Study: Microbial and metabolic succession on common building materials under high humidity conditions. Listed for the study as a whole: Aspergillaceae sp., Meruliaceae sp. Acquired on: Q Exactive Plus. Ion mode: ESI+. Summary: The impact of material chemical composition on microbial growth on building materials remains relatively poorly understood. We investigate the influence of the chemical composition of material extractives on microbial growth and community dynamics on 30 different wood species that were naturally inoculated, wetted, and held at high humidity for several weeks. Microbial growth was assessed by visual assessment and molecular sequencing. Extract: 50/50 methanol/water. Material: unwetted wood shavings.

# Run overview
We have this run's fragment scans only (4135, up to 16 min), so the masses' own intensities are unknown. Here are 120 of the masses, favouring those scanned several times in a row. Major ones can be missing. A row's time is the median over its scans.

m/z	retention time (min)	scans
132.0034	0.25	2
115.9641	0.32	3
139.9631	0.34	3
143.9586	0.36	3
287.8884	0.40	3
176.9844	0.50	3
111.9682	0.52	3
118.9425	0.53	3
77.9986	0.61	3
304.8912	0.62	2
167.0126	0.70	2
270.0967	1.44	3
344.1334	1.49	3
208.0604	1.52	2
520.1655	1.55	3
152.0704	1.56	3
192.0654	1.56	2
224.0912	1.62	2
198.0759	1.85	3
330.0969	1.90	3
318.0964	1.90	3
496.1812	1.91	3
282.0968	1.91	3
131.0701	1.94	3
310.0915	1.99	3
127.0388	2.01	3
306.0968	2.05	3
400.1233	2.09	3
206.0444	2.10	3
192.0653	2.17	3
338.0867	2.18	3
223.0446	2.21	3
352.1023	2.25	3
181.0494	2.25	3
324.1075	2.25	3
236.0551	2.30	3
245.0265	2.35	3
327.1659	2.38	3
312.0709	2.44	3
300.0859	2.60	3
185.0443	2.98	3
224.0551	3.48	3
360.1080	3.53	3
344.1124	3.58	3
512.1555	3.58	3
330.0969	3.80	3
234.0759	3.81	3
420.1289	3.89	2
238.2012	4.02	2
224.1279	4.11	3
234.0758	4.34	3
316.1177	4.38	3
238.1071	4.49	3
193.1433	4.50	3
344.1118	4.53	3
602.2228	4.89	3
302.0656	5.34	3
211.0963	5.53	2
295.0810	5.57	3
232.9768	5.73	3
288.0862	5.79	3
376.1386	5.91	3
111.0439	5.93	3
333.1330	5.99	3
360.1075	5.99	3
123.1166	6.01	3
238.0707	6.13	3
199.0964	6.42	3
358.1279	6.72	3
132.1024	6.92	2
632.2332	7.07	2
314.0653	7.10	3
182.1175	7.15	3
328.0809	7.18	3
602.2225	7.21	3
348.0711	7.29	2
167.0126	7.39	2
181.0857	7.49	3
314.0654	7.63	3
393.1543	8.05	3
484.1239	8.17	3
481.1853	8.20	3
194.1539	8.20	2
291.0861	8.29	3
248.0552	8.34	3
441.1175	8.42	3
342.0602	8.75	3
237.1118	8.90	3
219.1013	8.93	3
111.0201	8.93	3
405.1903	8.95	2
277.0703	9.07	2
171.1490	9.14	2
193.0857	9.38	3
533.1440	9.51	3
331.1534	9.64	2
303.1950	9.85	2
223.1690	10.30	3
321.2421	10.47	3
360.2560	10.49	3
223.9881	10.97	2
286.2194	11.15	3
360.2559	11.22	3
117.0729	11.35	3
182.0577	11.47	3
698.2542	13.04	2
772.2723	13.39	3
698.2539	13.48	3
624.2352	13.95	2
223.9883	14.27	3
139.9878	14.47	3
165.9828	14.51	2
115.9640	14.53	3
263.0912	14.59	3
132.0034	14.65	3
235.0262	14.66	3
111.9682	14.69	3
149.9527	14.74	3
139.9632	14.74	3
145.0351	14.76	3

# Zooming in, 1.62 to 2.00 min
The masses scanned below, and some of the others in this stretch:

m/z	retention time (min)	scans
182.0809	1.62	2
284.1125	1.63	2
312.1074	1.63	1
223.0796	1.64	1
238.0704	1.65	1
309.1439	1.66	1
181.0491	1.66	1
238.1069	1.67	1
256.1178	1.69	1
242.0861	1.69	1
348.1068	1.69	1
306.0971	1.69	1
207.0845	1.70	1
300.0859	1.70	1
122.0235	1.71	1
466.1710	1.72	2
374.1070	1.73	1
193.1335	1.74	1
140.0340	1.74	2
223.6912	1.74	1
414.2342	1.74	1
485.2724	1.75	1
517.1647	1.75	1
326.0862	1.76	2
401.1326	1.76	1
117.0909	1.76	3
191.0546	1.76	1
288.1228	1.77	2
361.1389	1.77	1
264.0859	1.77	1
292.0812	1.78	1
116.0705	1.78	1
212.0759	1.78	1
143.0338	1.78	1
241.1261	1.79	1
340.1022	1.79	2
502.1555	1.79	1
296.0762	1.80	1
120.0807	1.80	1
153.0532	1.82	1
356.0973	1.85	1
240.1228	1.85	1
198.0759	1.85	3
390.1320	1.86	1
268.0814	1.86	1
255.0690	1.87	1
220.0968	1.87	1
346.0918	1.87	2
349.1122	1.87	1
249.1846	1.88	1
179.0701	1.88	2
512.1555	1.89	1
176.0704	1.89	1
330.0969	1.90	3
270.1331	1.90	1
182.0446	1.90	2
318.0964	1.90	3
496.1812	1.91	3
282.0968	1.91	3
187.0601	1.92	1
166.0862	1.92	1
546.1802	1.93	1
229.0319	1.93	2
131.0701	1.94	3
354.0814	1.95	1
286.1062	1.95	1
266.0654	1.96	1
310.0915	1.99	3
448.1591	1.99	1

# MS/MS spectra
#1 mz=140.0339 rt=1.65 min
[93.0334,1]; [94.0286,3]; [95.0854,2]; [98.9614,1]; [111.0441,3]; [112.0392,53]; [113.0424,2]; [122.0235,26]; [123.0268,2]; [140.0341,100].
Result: Likely formula C6H5NO3 ([M+H]+, ion C6H6NO3+). (p = 1.00).
Assigned peaks: 94.0286 = C5H4NO+; 112.0392 = C5H6NO2+; 122.0235 = C6H4NO2+; 140.0341 = precursor
Candidates for C6H5NO3 [M+H]+, with the chance of each: 0.16 5-Hydroxypicolinic acid, O=C(O)c1ccc(O)cn1; 0.03 2-oxo-3H-pyridine-6-carboxylic acid, O=C1CC=CC(C(=O)O)=N1; 0.81 other

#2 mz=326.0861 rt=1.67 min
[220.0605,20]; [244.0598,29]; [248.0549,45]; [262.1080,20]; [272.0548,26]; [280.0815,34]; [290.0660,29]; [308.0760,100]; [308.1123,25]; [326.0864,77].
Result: Tentatively Pancratistatin, O=C1NC2C(O)C(O)C(O)C(O)C2c2cc3c(c(O)c21)OCO3 or a related isomer (C14H15NO8, [M+H]+). (p = 0.52).
Assigned peaks: 220.0605 = C11H10NO4+; 244.0598 = C13H10NO4+; 248.0549 = C12H10NO5+; 272.0548 = C14H10NO5+; 280.0815 = C13H14NO6+; 290.0660 = C14H12NO6+; 308.0760 = C14H14NO7+; 326.0864 = precursor
Candidates for C14H15NO8 [M+H]+, with the chance of each: 0.25 Pancratistatin, O=C1NC2C(O)C(O)C(O)C(O)C2c2cc3c(c(O)c21)OCO3; 0.75 other

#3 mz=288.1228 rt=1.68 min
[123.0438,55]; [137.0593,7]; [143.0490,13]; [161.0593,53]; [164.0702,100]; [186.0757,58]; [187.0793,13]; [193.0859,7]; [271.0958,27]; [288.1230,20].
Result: Tentative: Tetrahydropapaveroline (C16H17NO4, [M+H]+), Oc1ccc(CC2NCCc3cc(O)c(O)cc32)cc1O, or a close isomer. Belongs to Isoquinolines and derivatives.
Assigned peaks: 123.0438 = C7H7O2+; 137.0593 = C8H9O2+; 143.0490 = C10H7O+; 161.0593 = C10H9O2+; 164.0702 = C9H10NO2+; 271.0958 = C16H15O4+; 288.1230 = precursor

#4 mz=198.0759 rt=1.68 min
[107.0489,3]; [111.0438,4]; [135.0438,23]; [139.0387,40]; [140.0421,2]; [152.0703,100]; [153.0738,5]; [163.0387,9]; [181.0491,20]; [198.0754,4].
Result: Composition C9H12NO4+; not identified further. (p = 1.00). Likely class: Carboxylic acids and derivatives.
Assigned peaks: 111.0438 = C6H7O2+; 135.0438 = C8H7O2+; 139.0387 = C7H7O3+; 152.0703 = C8H10NO2+; 163.0387 = C9H7O3+; 181.0491 = C9H9O4+; 198.0754 = precursor

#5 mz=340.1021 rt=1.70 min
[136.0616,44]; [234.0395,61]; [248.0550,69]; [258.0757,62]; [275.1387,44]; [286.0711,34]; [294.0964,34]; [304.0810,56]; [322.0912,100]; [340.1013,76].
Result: Tentatively O=C1NC2C(O)C(O)C(O)C(CO)C2c2cc3c(c(O)c21)OCO3 or a related isomer (C15H17NO8, [M+H]+). (p = 0.50).
Assigned peaks: 234.0395 = C11H8NO5+; 248.0550 = C12H10NO5+; 258.0757 = C14H12NO4+; 286.0711 = C15H12NO5+; 294.0964 = C14H16NO6+; 304.0810 = C15H14NO6+; 322.0912 = C15H16NO7+; 340.1013 = precursor
Candidates for C15H17NO8 [M+H]+, with the chance of each: 0.10 O=C1NC2C(O)C(O)C(O)C(CO)C2c2cc3c(c(O)c21)OCO3; 0.90 other

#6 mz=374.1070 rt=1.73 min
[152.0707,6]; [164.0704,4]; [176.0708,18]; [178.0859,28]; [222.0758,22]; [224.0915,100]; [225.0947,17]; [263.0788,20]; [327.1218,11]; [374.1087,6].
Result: Low-mass fragments fit 152.0707 C8H10NO2+. Ranked ion formulas (unconfirmed): C19H20NO5S+ 0.29. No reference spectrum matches.

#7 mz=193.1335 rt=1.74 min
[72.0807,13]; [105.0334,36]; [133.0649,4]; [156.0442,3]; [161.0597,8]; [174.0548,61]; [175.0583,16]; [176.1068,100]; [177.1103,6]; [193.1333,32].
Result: Likely formula C11H16N2O ([M+H]+, ion C11H17N2O+). (p = 0.92).
Assigned peaks: 72.0807 = C4H10N+; 105.0334 = C7H5O+; 133.0649 = C9H9O+; 176.1068 = C11H14NO+; 193.1333 = precursor
Candidates for C11H16N2O [M+H]+, with the chance of each: 0.25 Aminobutyl benzamide, NCCCCNC(=O)c1ccccc1; 0.75 other

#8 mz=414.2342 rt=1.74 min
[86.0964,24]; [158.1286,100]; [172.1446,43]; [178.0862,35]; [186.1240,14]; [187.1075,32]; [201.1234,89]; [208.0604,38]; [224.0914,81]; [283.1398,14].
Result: Ion formula probably C18H32N5O6+. (p = 0.58).
Assigned peaks: 86.0964 = C5H12N+; 158.1286 = C7H16N3O+; 172.1446 = C8H18N3O+; 178.0862 = C10H12NO2+; 186.1240 = C8H16N3O2+; 187.1075 = C8H15N2O3+; 201.1234 = C9H17N2O3+; 208.0604 = C10H10NO4+; 224.0914 = C11H14NO4+; 283.1398 = C12H19N4O4+

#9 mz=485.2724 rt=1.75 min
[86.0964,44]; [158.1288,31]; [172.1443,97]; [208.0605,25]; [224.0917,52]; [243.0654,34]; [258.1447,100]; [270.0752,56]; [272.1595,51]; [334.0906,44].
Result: Low-mass fragments fit 172.1443 C8H18N3O+, 158.1288 C7H16N3O+, 86.0964 C5H12N+. Commonly read as 86.0964 (leucine or isoleucine immonium), though other structures fit. Formula: undetermined. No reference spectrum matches.

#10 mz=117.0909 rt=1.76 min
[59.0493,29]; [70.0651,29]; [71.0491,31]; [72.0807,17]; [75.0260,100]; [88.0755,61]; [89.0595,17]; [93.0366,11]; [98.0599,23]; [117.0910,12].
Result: Neutral losses: C2H4 to 89.0595, C2H6O to 71.0491. Low-mass fragments fit 89.0595 C4H9O2+, 88.0755 C4H10NO+, 72.0807 C4H10N+, 71.0491 C4H7O+, 70.0651 C4H8N+, 59.0493 C3H7O+. Commonly read as 89.0595 (polyethylene glycol unit), 70.0651 (proline immonium), though other structures fit. Formula: undetermined. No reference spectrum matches.

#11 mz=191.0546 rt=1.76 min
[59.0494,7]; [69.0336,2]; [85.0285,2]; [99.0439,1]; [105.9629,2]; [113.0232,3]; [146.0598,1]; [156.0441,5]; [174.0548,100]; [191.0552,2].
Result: Ion formula probably C7H11O6+. Much of the strong signal is not assigned to this ion.

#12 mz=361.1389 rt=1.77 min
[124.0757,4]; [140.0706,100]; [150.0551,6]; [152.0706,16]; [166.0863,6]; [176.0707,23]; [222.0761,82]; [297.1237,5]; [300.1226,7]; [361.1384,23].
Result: Likely formula C18H20N2O6 ([M+H]+, ion C18H21N2O6+). (p = 0.91).
Assigned peaks: 124.0757 = C7H10NO+; 140.0706 = C7H10NO2+; 150.0551 = C8H8NO2+; 152.0706 = C8H10NO2+; 166.0863 = C9H12NO2+; 176.0707 = C10H10NO2+; 222.0761 = C11H12NO4+; 297.1237 = C17H17N2O3+; 300.1226 = C17H18NO4+; 361.1384 = precursor

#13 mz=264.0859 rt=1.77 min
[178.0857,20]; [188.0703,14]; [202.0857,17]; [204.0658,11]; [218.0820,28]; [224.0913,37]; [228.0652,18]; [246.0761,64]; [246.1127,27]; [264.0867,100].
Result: Ion formula probably C13H14NO5+. May be an in-source fragment. (p = 0.89).
Assigned peaks: 178.0857 = C10H12NO2+; 188.0703 = C11H10NO2+; 202.0857 = C12H12NO2+; 204.0658 = C11H10NO3+; 218.0820 = C12H12NO3+; 228.0652 = C13H10NO3+; 246.0761 = C13H12NO4+; 264.0867 = precursor

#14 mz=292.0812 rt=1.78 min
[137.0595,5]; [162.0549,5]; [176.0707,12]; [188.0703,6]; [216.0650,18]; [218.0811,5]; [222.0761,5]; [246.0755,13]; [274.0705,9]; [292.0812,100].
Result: Composition C14H14NO6+; not identified further. (p = 0.99).
Assigned peaks: 137.0595 = C8H9O2+; 162.0549 = C9H8NO2+; 176.0707 = C10H10NO2+; 188.0703 = C11H10NO2+; 216.0650 = C12H10NO3+; 218.0811 = C12H12NO3+; 222.0761 = C11H12NO4+; 246.0755 = C13H12NO4+; 274.0705 = C14H12NO5+; 292.0812 = precursor

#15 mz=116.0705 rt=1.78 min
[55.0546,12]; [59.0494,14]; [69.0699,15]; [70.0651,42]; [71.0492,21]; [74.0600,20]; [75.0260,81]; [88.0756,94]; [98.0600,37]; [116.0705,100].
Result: Likely formula C5H9NO2 ([M+H]+, ion C5H10NO2+). (p = 0.86).
Assigned peaks: 55.0546 = C4H7+; 59.0494 = C3H7O+; 70.0651 = C4H8N+; 71.0492 = C4H7O+; 74.0600 = C3H8NO+; 88.0756 = C4H10NO+; 98.0600 = C5H8NO+; 116.0705 = precursor

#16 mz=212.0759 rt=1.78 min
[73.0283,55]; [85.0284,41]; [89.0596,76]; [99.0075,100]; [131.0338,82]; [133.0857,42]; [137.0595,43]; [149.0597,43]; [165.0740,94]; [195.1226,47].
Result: Composition C6H14NO7+; not identified further. This scan alone may not settle the call. (p = 0.91).
Assigned peaks: 73.0283 = C3H5O2+; 85.0284 = C4H5O2+; 89.0596 = C4H9O2+; 99.0075 = C4H3O3+; 131.0338 = C5H7O4+
Candidates for C6H10O7 [M+NH4]+, with the chance of each: 0.06 2,3,4,5-tetrahydroxy-6-oxohexanoic acid, O=CC(O)C(O)C(O)C(O)C(=O)O; 0.05 Glucuronic acid, O=C(O)C1OC(O)C(O)C(O)C1O; 0.03 5-Keto-D-gluconate, O=C(O)C(O)C(O)C(O)C(=O)CO; 0.86 other

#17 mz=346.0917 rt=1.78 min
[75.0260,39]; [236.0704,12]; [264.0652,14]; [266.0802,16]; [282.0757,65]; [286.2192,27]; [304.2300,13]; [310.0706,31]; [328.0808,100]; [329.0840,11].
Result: Likely formula C17H15NO7 ([M+H]+, ion C17H16NO7+). (p = 0.95).
Assigned peaks: 236.0704 = C15H10NO2+; 264.0652 = C16H10NO3+; 266.0802 = C16H12NO3+; 282.0757 = C16H12NO4+; 310.0706 = C17H12NO5+; 328.0808 = C17H14NO6+

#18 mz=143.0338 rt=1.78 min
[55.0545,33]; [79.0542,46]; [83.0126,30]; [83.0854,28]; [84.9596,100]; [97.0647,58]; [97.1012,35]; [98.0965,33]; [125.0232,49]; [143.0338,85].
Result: Likely formula C6H6O4 ([M+H]+, ion C6H7O4+). Much of the strong signal is not assigned to this ion.

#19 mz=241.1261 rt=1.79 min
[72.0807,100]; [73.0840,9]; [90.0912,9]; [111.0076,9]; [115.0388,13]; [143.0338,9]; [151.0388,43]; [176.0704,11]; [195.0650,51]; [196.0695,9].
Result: Low-mass fragments fit 90.0912 C4H12NO+, 72.0807 C4H10N+. Formula: undetermined. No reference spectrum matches.

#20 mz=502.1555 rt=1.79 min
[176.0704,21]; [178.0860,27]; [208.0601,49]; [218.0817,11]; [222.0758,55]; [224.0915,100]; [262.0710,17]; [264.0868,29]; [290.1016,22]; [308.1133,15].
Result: Ion formula probably C21H28NO13+. (p = 0.77).
Assigned peaks: 176.0704 = C10H10NO2+; 178.0860 = C10H12NO2+; 208.0601 = C10H10NO4+; 218.0817 = C12H12NO3+; 222.0758 = C11H12NO4+; 224.0915 = C11H14NO4+; 262.0710 = C13H12NO5+; 264.0868 = C13H14NO5+; 290.1016 = C15H16NO5+; 308.1133 = C15H18NO6+

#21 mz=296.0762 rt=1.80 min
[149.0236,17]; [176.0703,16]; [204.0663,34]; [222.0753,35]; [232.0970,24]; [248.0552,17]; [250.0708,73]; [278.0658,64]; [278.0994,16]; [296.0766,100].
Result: Composition C13H14NO7+; not identified further. (p = 0.99).
Assigned peaks: 149.0236 = C8H5O3+; 176.0703 = C10H10NO2+; 204.0663 = C11H10NO3+; 222.0753 = C11H12NO4+; 248.0552 = C12H10NO5+; 250.0708 = C12H12NO5+; 278.0658 = C13H12NO6+; 296.0766 = precursor

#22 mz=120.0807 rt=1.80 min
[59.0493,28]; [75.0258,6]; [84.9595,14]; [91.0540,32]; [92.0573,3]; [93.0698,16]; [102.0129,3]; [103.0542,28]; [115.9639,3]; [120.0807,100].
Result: Composition C8H10N+; not identified further. (p = 1.00).
Assigned peaks: 91.0540 = C7H7+; 93.0698 = C7H9+; 103.0542 = C8H7+; 120.0807 = precursor

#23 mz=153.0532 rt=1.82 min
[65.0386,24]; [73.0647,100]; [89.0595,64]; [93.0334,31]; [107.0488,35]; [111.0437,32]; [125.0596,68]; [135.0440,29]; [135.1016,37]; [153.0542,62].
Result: Neutral losses: C2H2O to 111.0437, CH2O2 to 107.0488. Low-mass fragments fit 125.0596 C7H9O2+, 93.0334 C6H5O+, 89.0595 C4H9O2+, 73.0647 C4H9O+, 65.0386 C5H5+. Commonly read as 89.0595 (polyethylene glycol unit), though other structures fit. Formula: undetermined. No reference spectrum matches.

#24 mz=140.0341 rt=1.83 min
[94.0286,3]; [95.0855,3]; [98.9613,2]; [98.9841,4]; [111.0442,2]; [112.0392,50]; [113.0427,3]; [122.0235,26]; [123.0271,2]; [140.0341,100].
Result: Likely formula C6H5NO3 ([M+H]+, ion C6H6NO3+). (p = 1.00).
Assigned peaks: 94.0286 = C5H4NO+; 112.0392 = C5H6NO2+; 122.0235 = C6H4NO2+; 140.0341 = precursor
Candidates for C6H5NO3 [M+H]+, with the chance of each: 0.16 5-Hydroxypicolinic acid, O=C(O)c1ccc(O)cn1; 0.03 2-oxo-3H-pyridine-6-carboxylic acid, O=C1CC=CC(C(=O)O)=N1; 0.81 other

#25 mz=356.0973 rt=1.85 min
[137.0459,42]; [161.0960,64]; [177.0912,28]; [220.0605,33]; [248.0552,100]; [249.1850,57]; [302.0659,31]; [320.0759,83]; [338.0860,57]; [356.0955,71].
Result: Likely formula C15H17NO9 ([M+H]+, ion C15H18NO9+). (p = 0.99).
Assigned peaks: 161.0960 = C11H13O+; 177.0912 = C11H13O2+; 220.0605 = C11H10NO4+; 248.0552 = C12H10NO5+; 302.0659 = C15H12NO6+; 320.0759 = C15H14NO7+; 338.0860 = C15H16NO8+; 356.0955 = precursor

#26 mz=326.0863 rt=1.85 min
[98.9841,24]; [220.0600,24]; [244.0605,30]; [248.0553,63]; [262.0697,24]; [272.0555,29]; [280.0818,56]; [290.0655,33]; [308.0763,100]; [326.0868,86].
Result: Tentatively Pancratistatin, O=C1NC2C(O)C(O)C(O)C(O)C2c2cc3c(c(O)c21)OCO3 or a related isomer (C14H15NO8, [M+H]+). (p = 0.52).
Assigned peaks: 220.0600 = C11H10NO4+; 244.0605 = C13H10NO4+; 248.0553 = C12H10NO5+; 262.0697 = C13H12NO5+; 272.0555 = C14H10NO5+; 280.0818 = C13H14NO6+; 290.0655 = C14H12NO6+; 308.0763 = C14H14NO7+; 326.0868 = precursor
Candidates for C14H15NO8 [M+H]+, with the chance of each: 0.25 Pancratistatin, O=C1NC2C(O)C(O)C(O)C(O)C2c2cc3c(c(O)c21)OCO3; 0.75 other

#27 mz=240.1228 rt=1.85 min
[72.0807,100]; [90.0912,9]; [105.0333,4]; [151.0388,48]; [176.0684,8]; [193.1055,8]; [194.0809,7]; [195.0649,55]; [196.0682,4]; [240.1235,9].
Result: Likely formula C12H17NO4 ([M+H]+, ion C12H18NO4+). (p = 0.99). Likely class: Benzene and substituted derivatives.
Assigned peaks: 72.0807 = C4H10N+; 90.0912 = C4H12NO+; 151.0388 = C8H7O3+; 194.0809 = C10H12NO3+; 195.0649 = C10H11O4+; 240.1235 = precursor
Candidates for C12H17NO4 [M+H]+, with the chance of each: 0.20 COc1cc(C(=O)OC(C)N(C)C)ccc1O (in silico); 0.05 2-(dimethylamino)ethyl 2-hydroxy-3-methoxybenzoate, COc1cccc(C(=O)OCCN(C)C)c1O; 0.75 other

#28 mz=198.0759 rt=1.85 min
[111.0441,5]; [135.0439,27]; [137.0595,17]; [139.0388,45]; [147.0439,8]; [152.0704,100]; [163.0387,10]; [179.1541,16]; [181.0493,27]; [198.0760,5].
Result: Likely formula C9H11NO4 ([M+H]+, ion C9H12NO4+). (p = 0.98). Likely class: Carboxylic acids and derivatives.
Assigned peaks: 111.0441 = C6H7O2+; 135.0439 = C8H7O2+; 137.0595 = C8H9O2+; 139.0388 = C7H7O3+; 152.0704 = C8H10NO2+; 163.0387 = C9H7O3+; 181.0493 = C9H9O4+; 198.0760 = precursor
Candidates for C9H11NO4 [M+H]+, with the chance of each: 0.44 dopa, NC(Cc1ccc(O)c(O)c1)C(=O)O; 0.56 other

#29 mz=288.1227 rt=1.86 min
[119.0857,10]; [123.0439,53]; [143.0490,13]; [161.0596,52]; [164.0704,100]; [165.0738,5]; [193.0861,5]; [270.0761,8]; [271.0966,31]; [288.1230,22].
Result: Putatively Tetrahydropapaveroline (C16H17NO4, [M+H]+): N1CCc2cc(O)c(O)cc2C1Cc1ccc(O)c(O)c1 No standard was run, so an isomer is possible. (Isoquinolines and derivatives).
Assigned peaks: 123.0439 = C7H7O2+ (*Cc1ccc(O)c(O)c1); 143.0490 = C10H7O+; 161.0596 = C10H9O2+; 164.0704 = C9H10NO2+ (*C1NCCc2cc(O)c(O)cc21); 271.0966 = C16H15O4+; 288.1230 = precursor

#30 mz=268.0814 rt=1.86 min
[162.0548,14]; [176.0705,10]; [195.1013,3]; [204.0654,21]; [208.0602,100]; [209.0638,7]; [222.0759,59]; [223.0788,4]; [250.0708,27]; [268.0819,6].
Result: Likely formula C12H13NO6 ([M+H]+, ion C12H14NO6+). (p = 0.98).
Assigned peaks: 162.0548 = C9H8NO2+; 176.0705 = C10H10NO2+; 204.0654 = C11H10NO3+; 208.0602 = C10H10NO4+; 222.0759 = C11H12NO4+; 250.0708 = C12H12NO5+; 268.0819 = precursor
Candidates for C12H13NO6 [M+H]+, with the chance of each: 0.18 O=C(O)CCc1cc(O)c2n(c1=O)C(C(=O)O)CC2; 0.03 O=C(O)CC1NC(C(=O)O)Cc2cc(O)c(O)cc21 (in silico); 0.79 other

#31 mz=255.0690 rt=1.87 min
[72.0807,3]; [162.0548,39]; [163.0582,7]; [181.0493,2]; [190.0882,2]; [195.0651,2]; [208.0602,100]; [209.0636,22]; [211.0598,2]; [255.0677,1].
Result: Composition C11H12NO6+; not identified further. The selected precursor is its M+1 isotope peak. (p = 0.94)

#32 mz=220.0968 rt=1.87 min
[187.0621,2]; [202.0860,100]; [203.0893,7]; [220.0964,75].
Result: Composition C12H14NO3+; not identified further. (p = 0.99).
Assigned peaks: 202.0860 = C12H12NO2+; 220.0964 = precursor

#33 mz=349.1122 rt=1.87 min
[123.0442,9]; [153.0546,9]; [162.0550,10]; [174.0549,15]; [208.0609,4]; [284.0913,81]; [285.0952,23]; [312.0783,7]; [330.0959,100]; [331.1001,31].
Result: Low-mass fragments fit 153.0546 C8H9O3+, 123.0442 C7H7O2+. Formula: undetermined. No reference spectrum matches.

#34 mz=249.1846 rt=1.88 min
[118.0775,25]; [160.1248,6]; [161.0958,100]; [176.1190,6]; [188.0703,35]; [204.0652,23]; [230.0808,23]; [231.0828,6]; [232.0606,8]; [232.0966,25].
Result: Likely formula C16H24O2 ([M+H]+, ion C16H25O2+). (p = 0.85).
Assigned peaks: 118.0775 = C9H10+•; 161.0958 = C11H13O+

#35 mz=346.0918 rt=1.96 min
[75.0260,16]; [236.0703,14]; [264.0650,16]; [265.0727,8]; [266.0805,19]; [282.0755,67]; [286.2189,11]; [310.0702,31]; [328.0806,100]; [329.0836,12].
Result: Likely formula C17H15NO7 ([M+H]+, ion C17H16NO7+). (p = 0.95).
Assigned peaks: 236.0703 = C15H10NO2+; 264.0650 = C16H10NO3+; 266.0805 = C16H12NO3+; 282.0755 = C16H12NO4+; 310.0702 = C17H12NO5+; 328.0806 = C17H14NO6+

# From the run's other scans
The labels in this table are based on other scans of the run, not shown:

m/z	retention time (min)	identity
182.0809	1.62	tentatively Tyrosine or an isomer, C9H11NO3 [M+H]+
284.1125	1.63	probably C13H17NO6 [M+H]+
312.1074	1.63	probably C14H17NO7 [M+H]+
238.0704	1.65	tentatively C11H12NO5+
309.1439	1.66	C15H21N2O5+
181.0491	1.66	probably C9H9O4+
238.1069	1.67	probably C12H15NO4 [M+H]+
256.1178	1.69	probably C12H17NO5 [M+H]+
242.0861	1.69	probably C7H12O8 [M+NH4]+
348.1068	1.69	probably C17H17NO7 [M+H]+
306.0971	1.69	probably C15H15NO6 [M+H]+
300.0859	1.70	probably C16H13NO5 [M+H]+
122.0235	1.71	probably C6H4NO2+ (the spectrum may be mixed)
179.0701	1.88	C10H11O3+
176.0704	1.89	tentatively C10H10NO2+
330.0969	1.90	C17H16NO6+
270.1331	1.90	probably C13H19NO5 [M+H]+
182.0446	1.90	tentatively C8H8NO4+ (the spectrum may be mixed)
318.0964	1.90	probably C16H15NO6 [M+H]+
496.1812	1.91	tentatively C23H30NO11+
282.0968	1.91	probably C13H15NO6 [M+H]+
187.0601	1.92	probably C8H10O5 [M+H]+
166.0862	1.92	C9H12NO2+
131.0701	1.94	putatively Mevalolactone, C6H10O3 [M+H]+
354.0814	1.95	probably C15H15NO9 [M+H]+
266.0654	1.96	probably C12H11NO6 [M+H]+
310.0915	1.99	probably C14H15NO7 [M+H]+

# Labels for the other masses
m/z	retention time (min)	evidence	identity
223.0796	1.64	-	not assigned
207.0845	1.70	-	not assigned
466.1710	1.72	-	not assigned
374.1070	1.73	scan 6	not assigned
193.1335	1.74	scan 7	probably C11H16N2O [M+H]+
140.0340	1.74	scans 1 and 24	probably C6H5NO3 [M+H]+
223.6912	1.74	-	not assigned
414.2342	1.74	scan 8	tentatively C18H32N5O6+
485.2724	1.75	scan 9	not assigned
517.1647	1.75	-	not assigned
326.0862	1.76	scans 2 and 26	tentatively Pancratistatin or an isomer, C14H15NO8 [M+H]+
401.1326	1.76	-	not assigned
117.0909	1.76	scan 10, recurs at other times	not assigned (perhaps background, or a peak's tail)
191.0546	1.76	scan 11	tentatively C7H11O6+ (the spectrum may be mixed)
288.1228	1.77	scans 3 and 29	putatively Tetrahydropapaveroline, C16H17NO4 [M+H]+
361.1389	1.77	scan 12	probably C18H20N2O6 [M+H]+
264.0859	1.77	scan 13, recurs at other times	tentatively C13H14NO5+ (perhaps background, or a peak's tail)
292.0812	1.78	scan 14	C14H14NO6+
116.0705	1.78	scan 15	probably C5H9NO2 [M+H]+
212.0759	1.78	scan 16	probably C6H14NO7+
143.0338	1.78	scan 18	probably C6H6O4 [M+H]+ (the spectrum may be mixed)
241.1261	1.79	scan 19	not assigned
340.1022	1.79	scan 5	tentatively O=C1NC2C(O)C(O)C(O)C(CO)C2c2cc3c(c(O)c21)OCO3 or an isomer, C15H17NO8 [M+H]+
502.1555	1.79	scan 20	tentatively C21H28NO13+
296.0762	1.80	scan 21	C13H14NO7+
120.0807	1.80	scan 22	C8H10N+
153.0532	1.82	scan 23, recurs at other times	not assigned (perhaps background, or a peak's tail)
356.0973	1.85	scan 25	probably C15H17NO9 [M+H]+
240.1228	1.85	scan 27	probably C12H17NO4 [M+H]+
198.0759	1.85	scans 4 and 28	probably C9H11NO4 [M+H]+
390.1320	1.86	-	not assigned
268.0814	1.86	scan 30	probably C12H13NO6 [M+H]+
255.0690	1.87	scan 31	perhaps an isotope peak of C11H12NO6+
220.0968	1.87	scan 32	C12H14NO3+
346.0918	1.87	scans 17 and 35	probably C17H15NO7 [M+H]+
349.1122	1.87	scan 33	not assigned
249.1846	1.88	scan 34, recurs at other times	probably C16H24O2 [M+H]+ (perhaps background, or a peak's tail)
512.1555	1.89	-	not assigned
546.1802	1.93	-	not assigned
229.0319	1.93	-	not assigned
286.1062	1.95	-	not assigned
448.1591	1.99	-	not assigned